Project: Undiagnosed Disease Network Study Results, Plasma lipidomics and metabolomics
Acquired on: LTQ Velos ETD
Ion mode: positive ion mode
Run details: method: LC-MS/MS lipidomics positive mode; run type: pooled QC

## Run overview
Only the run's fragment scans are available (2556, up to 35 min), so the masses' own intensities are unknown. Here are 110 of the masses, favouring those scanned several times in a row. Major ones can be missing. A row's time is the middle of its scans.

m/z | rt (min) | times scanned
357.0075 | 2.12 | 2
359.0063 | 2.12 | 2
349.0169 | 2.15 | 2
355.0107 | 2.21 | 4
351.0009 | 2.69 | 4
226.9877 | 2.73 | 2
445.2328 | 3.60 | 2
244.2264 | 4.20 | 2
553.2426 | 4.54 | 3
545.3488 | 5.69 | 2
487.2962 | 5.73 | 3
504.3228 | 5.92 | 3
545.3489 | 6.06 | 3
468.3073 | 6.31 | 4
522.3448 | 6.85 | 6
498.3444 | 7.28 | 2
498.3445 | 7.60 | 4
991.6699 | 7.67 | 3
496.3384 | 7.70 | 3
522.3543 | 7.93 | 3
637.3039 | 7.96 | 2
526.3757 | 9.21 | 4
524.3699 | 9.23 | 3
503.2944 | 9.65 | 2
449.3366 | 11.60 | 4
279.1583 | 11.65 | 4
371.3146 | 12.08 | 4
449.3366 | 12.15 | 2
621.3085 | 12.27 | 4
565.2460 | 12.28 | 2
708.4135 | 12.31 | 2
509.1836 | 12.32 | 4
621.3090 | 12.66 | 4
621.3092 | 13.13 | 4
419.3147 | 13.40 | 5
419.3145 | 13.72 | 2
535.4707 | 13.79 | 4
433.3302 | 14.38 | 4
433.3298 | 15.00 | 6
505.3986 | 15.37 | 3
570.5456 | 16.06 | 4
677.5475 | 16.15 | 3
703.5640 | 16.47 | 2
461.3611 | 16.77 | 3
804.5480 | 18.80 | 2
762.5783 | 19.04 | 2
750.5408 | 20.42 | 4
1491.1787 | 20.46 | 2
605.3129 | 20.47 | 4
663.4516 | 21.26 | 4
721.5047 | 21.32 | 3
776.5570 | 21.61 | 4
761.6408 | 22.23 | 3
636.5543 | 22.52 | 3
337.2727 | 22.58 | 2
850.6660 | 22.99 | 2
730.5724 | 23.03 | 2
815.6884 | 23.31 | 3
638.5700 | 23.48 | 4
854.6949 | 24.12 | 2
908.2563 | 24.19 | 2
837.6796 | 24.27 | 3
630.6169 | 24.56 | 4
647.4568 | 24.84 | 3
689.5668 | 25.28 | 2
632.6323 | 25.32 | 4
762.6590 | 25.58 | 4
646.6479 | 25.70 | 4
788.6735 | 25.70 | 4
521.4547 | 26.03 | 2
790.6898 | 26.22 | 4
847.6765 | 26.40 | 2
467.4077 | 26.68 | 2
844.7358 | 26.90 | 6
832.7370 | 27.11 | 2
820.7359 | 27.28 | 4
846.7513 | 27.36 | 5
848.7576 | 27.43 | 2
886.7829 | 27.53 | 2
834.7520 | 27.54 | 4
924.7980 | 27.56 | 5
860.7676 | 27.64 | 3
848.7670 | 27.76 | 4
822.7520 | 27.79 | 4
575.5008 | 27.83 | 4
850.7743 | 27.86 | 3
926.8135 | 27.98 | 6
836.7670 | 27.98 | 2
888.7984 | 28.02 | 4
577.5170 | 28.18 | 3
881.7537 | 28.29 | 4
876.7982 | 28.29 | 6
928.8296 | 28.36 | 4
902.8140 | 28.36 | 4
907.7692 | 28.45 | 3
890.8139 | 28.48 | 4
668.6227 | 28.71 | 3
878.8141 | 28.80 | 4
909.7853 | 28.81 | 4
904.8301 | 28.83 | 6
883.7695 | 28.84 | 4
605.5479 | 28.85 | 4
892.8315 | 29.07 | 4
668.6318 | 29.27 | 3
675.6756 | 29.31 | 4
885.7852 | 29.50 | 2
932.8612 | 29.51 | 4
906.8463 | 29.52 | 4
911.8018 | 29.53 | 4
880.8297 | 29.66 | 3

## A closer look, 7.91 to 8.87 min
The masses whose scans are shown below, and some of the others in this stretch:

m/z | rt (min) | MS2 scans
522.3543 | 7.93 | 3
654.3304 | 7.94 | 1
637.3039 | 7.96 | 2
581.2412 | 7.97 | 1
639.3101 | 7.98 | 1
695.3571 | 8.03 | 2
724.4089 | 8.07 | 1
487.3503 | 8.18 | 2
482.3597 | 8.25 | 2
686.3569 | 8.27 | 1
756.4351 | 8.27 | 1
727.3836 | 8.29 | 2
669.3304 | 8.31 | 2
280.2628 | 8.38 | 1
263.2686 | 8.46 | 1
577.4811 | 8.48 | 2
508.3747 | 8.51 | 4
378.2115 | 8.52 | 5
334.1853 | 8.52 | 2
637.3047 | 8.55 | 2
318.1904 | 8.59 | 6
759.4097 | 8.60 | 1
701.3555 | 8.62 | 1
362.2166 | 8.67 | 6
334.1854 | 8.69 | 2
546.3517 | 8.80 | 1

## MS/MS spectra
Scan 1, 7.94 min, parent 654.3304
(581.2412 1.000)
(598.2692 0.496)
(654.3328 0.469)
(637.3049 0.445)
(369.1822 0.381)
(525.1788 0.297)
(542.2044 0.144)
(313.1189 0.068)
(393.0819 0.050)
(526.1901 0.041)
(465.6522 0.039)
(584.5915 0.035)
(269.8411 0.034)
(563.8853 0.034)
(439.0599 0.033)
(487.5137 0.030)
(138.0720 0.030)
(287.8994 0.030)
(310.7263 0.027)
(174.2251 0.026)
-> Tentative composition C33H54NO8P2+. A better scan would help confirm this. Confidence 0.79.
Peaks:
  654.3328: precursor
  637.3049: C33H51O8P2+ loss of NH3
  598.2692: C29H46NO8P2+ loss of C4H8
  581.2412: C29H43O8P2+ loss of C4H11N
  542.2044: C25H38NO8P2+ loss of C8H16
  525.1788: C25H35O8P2+ loss of C8H19N
  369.1822: C19H30O5P+
  313.1189: C15H22O5P+

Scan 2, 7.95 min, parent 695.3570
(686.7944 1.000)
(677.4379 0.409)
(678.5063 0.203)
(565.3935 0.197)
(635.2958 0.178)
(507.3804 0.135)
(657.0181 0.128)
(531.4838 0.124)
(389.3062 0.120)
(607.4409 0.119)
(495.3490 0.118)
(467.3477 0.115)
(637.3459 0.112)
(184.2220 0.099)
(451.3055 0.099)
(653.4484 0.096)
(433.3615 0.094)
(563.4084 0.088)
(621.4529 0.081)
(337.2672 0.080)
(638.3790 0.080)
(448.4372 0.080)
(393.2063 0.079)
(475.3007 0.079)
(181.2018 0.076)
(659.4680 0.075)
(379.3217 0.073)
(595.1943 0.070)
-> Tentative composition C35H57N2O8P2+. Another ion of the same compound would help confirm this.

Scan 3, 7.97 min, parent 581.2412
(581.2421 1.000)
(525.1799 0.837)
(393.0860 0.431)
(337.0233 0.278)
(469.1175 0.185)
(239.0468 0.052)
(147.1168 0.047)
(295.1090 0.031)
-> Neutral losses: C4H8 to 525.1799. By mass alone: 147.1168 C11H15+. Formula candidates: C29H43O8P2+ 0.18. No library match.

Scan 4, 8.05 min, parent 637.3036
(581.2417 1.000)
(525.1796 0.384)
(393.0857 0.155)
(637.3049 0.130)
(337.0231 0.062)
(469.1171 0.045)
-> Tentative composition C33H51O8P2+. Another ion of the same compound would help confirm this. Confidence 0.70.
Peaks:
  637.3049: precursor
  581.2417: C29H43O8P2+ loss of C4H8
  525.1796: C25H35O8P2+ loss of C8H16
  469.1171: C21H27O8P2+ loss of C12H24
  393.0857: C15H23O8P2+
  337.0231: C11H15O8P2+

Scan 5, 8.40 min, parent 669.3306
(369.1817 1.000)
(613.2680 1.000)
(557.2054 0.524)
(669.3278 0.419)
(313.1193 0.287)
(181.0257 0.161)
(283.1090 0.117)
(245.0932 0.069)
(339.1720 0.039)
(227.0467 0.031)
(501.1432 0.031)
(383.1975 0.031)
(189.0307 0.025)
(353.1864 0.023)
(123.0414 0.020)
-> Neutral losses: C4H8 to 613.2680. Formula candidates: C41H46N2NaO5+ 0.10. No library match.

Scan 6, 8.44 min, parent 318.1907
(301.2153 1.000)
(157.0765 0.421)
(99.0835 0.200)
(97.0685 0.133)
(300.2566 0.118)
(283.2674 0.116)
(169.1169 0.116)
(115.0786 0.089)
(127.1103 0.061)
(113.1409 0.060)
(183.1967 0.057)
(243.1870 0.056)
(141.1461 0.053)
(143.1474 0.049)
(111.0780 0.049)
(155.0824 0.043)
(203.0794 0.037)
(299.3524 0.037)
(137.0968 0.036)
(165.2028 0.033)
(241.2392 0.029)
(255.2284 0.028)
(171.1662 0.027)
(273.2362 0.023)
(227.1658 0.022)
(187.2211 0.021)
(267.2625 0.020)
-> Composition C15H28NO6+; not identified further. A better scan would help confirm this. Much of the strong signal is not assigned to this ion.

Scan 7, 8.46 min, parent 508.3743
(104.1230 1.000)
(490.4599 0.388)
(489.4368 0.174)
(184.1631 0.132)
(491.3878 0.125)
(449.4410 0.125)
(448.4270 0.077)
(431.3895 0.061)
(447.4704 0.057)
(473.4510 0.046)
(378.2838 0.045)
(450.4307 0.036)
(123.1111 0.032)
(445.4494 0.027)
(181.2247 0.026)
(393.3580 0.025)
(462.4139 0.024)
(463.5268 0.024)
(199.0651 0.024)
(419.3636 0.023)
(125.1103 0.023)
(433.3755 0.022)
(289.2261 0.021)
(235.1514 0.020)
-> Tentative composition C26H55NO6P+.

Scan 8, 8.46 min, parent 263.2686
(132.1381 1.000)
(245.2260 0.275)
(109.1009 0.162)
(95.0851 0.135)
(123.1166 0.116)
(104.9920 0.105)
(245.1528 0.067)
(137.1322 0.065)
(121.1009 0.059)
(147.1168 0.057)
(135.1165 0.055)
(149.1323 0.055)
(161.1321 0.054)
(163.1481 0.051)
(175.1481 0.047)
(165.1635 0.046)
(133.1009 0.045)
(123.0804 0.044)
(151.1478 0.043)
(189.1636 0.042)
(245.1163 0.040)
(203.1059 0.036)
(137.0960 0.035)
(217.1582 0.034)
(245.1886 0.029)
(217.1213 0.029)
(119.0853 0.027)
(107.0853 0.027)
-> Tentative composition C14H35N2O2+. Confidence 0.74.
Peaks:
  137.1322: C10H17+
  135.1165: C10H15+
  132.1381: C7H18NO+ loss of C7H17NO
  123.1166: C9H15+
  121.1009: C9H13+
  109.1009: C8H13+
  95.0851: C7H11+

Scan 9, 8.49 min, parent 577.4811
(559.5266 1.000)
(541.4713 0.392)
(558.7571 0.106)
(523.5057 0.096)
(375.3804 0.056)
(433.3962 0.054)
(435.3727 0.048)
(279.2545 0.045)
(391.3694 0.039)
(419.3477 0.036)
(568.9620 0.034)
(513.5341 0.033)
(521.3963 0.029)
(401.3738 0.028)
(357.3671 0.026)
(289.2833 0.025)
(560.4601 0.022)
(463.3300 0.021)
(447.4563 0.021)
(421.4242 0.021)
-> Composition C36H65O5+; not identified further. A better scan would help confirm this. Much of the strong signal is not assigned to this ion.

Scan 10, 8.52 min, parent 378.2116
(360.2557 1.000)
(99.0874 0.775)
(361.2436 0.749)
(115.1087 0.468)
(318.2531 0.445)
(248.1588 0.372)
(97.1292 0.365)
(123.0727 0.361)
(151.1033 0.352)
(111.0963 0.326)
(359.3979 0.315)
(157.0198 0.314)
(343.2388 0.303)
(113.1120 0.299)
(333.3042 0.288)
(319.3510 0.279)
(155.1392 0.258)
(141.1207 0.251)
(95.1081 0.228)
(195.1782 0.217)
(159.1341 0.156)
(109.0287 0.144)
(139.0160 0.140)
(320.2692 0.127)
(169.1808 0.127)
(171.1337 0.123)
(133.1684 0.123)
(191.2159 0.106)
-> Tentative composition C17H32NO8+. A better scan would help confirm this. Much of the strong signal is not assigned to this ion.

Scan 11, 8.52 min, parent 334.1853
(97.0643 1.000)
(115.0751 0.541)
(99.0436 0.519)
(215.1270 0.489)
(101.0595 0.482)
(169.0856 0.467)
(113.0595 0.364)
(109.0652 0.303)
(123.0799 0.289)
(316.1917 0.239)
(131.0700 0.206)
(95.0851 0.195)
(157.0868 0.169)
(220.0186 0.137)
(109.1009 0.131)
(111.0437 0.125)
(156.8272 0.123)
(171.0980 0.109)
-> Tentative composition C15H28NO7+. The call may need more than this one scan. Confidence 0.80.
Peaks:
  215.1270: C11H19O4+ loss of C4H9NO3
  169.0856: C9H13O3+ loss of C6H15NO4
  131.0700: C6H11O3+
  123.0799: C8H11O+
  115.0751: C6H11O2+
  113.0595: C6H9O2+
  111.0437: C6H7O2+
  109.1009: C8H13+
  109.0652: C7H9O+
  101.0595: C5H9O2+
  99.0436: C5H7O2+
  97.0643: C6H9O+
  95.0851: C7H11+

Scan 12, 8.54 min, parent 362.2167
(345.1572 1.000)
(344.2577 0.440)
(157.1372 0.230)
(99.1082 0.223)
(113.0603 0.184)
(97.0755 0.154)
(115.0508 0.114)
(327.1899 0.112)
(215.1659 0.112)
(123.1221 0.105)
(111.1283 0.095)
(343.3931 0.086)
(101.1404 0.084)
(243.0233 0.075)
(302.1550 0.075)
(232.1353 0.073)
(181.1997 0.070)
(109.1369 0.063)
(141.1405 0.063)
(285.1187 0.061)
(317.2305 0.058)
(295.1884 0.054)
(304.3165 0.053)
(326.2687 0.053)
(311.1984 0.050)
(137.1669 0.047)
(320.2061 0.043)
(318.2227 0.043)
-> Composition C17H32NO7+; not identified further. A better scan would help confirm this.

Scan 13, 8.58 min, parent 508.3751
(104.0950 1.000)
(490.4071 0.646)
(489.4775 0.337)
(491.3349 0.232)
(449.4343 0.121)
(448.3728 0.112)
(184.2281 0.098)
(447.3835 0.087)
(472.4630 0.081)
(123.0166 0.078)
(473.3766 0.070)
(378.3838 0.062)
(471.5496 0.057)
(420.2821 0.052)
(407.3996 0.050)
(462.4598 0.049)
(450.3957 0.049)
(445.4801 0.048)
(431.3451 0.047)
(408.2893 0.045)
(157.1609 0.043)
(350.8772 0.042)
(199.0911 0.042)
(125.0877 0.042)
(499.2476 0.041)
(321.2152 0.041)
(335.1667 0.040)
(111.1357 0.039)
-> Tentative composition C26H55NO6P+.

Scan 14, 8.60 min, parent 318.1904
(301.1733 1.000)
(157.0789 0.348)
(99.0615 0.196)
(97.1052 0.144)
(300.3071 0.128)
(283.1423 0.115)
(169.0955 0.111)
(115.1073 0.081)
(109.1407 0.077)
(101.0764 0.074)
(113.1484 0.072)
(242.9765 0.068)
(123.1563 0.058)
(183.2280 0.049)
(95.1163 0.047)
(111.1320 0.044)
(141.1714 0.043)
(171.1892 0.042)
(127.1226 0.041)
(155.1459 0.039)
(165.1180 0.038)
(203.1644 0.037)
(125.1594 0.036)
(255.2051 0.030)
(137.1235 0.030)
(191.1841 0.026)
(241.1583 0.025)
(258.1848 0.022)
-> Composition C15H28NO6+; not identified further. A better scan would help confirm this. Much of the strong signal is not assigned to this ion.

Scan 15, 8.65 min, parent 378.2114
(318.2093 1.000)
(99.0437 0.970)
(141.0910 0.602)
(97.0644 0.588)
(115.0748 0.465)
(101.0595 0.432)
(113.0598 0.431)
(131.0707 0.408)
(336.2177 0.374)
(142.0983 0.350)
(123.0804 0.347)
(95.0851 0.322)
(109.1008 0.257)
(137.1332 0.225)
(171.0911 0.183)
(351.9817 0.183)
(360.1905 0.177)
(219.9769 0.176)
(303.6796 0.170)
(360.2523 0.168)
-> C17H32NO8+; most likely C17H28O8 as [M+NH4]+. No structure assigned. A better scan would help confirm this. Confidence 0.70.
Peaks:
  141.0910: C8H13O2+
  131.0707: C6H11O3+
  123.0804: C8H11O+
  115.0748: C6H11O2+
  113.0598: C6H9O2+
  109.1008: C8H13+
  101.0595: C5H9O2+
  99.0437: C5H7O2+
  97.0644: C6H9O+
  95.0851: C7H11+

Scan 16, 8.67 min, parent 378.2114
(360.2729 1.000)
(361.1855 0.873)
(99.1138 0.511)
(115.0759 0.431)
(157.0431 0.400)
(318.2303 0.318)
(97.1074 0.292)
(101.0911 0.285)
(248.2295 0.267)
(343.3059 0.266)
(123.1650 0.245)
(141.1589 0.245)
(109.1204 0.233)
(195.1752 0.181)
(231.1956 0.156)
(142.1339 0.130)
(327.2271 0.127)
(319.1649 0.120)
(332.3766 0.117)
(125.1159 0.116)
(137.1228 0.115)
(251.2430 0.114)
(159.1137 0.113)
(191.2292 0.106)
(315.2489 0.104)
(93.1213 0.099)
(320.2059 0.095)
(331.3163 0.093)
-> Tentative composition C17H32NO8+. A better scan would help confirm this.

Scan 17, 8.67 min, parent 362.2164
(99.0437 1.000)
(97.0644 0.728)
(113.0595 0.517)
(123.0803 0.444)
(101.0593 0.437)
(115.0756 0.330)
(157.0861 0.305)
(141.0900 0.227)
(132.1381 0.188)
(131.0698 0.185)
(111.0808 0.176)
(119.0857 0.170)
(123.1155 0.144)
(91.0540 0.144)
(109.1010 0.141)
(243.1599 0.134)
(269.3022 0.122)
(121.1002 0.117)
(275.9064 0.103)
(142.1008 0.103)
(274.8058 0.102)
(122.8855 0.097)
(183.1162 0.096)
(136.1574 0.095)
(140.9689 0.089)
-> C17H32NO7+; most likely C17H28O7 as [M+NH4]+. No structure assigned. Confidence 0.78.
Peaks:
  183.1162: C14H15+
  157.0861: C8H13O3+
  141.0900: C8H13O2+
  131.0698: C6H11O3+
  123.0803: C8H11O+
  121.1002: C9H13+
  119.0857: C9H11+
  115.0756: C6H11O2+
  113.0595: C6H9O2+
  111.0808: C7H11O+
  109.1010: C8H13+
  101.0593: C5H9O2+
  99.0437: C5H7O2+
  97.0644: C6H9O+
  91.0540: C7H7+

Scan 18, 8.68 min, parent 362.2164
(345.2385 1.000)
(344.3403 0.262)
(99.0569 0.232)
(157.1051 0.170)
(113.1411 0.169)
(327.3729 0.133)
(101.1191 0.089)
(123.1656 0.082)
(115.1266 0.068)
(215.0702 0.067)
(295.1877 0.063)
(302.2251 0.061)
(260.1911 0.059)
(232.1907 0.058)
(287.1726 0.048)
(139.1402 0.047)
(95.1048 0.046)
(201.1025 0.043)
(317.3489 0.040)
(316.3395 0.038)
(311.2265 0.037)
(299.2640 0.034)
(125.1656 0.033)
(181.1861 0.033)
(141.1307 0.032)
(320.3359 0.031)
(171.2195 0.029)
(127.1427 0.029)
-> Composition C17H32NO7+; not identified further. A better scan would help confirm this. Much of the strong signal is not assigned to this ion.

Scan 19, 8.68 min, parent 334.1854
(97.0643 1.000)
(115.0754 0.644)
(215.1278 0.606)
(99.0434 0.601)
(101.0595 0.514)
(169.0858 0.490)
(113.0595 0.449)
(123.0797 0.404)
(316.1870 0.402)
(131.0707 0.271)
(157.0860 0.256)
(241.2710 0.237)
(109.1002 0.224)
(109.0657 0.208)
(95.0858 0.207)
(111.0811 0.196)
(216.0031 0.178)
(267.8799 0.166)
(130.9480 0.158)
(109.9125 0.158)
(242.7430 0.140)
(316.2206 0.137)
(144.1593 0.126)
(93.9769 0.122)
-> Tentative composition C15H28NO7+. The call may need more than this one scan. Confidence 0.79.
Peaks:
  215.1278: C11H19O4+ loss of C4H9NO3
  169.0858: C9H13O3+ loss of C6H15NO4
  157.0860: C8H13O3+ loss of C7H15NO4
  131.0707: C6H11O3+
  123.0797: C8H11O+
  115.0754: C6H11O2+
  113.0595: C6H9O2+
  111.0811: C7H11O+
  109.1002: C8H13+
  101.0595: C5H9O2+
  99.0434: C5H7O2+
  97.0643: C6H9O+
  95.0858: C7H11+

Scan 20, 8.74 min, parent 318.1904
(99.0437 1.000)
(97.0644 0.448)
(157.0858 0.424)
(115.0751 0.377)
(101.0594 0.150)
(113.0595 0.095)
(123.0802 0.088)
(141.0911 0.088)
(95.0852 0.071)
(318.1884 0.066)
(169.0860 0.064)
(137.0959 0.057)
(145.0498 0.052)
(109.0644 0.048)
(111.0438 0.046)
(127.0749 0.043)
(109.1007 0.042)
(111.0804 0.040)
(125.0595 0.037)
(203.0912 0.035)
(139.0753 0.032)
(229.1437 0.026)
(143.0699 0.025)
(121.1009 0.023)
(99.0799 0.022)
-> C15H28NO6+; most likely C15H24O6 as [M+NH4]+. No structure assigned. Confidence 0.87.
Candidates for C15H24O6 [M+NH4]+, with the chance of each:
  CC=COC1C(C2COC(C)(C)O2)OC2OC(C)(C)OC21, p=0.11
  not listed, p=0.89
Peaks:
  318.1884: precursor
  169.0860: C9H13O3+ loss of C6H15NO3
  157.0858: C8H13O3+ loss of C7H15NO3
  145.0498: C6H9O4+ loss of C9H19NO2
  141.0911: C8H13O2+ loss of C7H15NO4
  137.0959: C9H13O+ loss of C6H15NO5
  127.0749: C7H11O2+ loss of C8H17NO4
  123.0802: C8H11O+ loss of C7H17NO5
  115.0751: C6H11O2+
  113.0595: C6H9O2+
  111.0438: C6H7O2+
  109.1007: C8H13+
  109.0644: C7H9O+
  101.0594: C5H9O2+
  99.0437: C5H7O2+
  97.0644: C6H9O+
  95.0852: C7H11+

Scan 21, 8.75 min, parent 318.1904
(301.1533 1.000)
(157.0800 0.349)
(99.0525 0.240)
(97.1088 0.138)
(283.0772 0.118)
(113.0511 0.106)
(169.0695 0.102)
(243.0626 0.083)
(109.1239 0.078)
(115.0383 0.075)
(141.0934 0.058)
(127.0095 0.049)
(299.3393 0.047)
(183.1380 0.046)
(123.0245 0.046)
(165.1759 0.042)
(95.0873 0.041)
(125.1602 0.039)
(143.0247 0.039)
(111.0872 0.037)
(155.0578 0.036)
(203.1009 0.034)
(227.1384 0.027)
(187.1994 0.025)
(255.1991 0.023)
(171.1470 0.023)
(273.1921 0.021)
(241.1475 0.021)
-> Composition C15H28NO6+; not identified further. A better scan would help confirm this.

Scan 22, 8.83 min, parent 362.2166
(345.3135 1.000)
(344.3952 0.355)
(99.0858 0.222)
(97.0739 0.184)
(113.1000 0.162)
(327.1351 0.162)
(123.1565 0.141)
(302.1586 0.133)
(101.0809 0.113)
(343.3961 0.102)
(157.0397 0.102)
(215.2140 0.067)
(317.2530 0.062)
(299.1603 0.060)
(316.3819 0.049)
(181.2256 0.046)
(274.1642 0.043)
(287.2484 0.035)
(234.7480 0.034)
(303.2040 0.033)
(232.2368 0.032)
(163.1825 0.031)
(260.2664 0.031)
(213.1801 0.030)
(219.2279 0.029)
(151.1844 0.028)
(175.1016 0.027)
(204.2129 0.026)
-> Composition C17H32NO7+; not identified further. A better scan would help confirm this.

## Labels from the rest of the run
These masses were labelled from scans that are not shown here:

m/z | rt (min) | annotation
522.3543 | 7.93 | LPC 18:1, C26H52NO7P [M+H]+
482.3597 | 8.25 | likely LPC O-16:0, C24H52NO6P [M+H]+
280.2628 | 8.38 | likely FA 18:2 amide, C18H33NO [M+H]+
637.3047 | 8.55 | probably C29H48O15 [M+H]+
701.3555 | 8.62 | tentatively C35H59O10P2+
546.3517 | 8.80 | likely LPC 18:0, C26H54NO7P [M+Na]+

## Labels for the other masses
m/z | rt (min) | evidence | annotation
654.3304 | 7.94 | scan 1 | tentatively C33H54NO8P2+
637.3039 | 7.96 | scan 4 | tentatively C33H51O8P2+
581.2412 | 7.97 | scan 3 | not assigned
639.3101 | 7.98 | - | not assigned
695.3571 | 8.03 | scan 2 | tentatively C35H57N2O8P2+
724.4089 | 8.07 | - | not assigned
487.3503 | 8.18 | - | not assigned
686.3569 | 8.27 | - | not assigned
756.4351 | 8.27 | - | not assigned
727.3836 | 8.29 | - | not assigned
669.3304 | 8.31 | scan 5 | not assigned
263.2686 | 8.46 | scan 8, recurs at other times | tentatively C14H35N2O2+ (perhaps background, or a peak's tail)
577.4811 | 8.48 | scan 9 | probably C36H65O5+ (the spectrum may be mixed)
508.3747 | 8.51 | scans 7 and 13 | tentatively C26H55NO6P+
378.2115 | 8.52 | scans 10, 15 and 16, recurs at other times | probably C17H28O8 [M+NH4]+ (perhaps background, or a peak's tail)
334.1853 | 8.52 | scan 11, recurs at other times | tentatively C15H28NO7+ (perhaps background, or a peak's tail)
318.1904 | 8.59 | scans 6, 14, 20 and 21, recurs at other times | probably C15H24O6 [M+NH4]+ (perhaps background, or a peak's tail)
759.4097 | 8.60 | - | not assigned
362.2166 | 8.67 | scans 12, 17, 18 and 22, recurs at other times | probably C17H28O7 [M+NH4]+ (perhaps background, or a peak's tail)
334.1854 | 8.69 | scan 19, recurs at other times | tentatively C15H28NO7+ (perhaps background, or a peak's tail)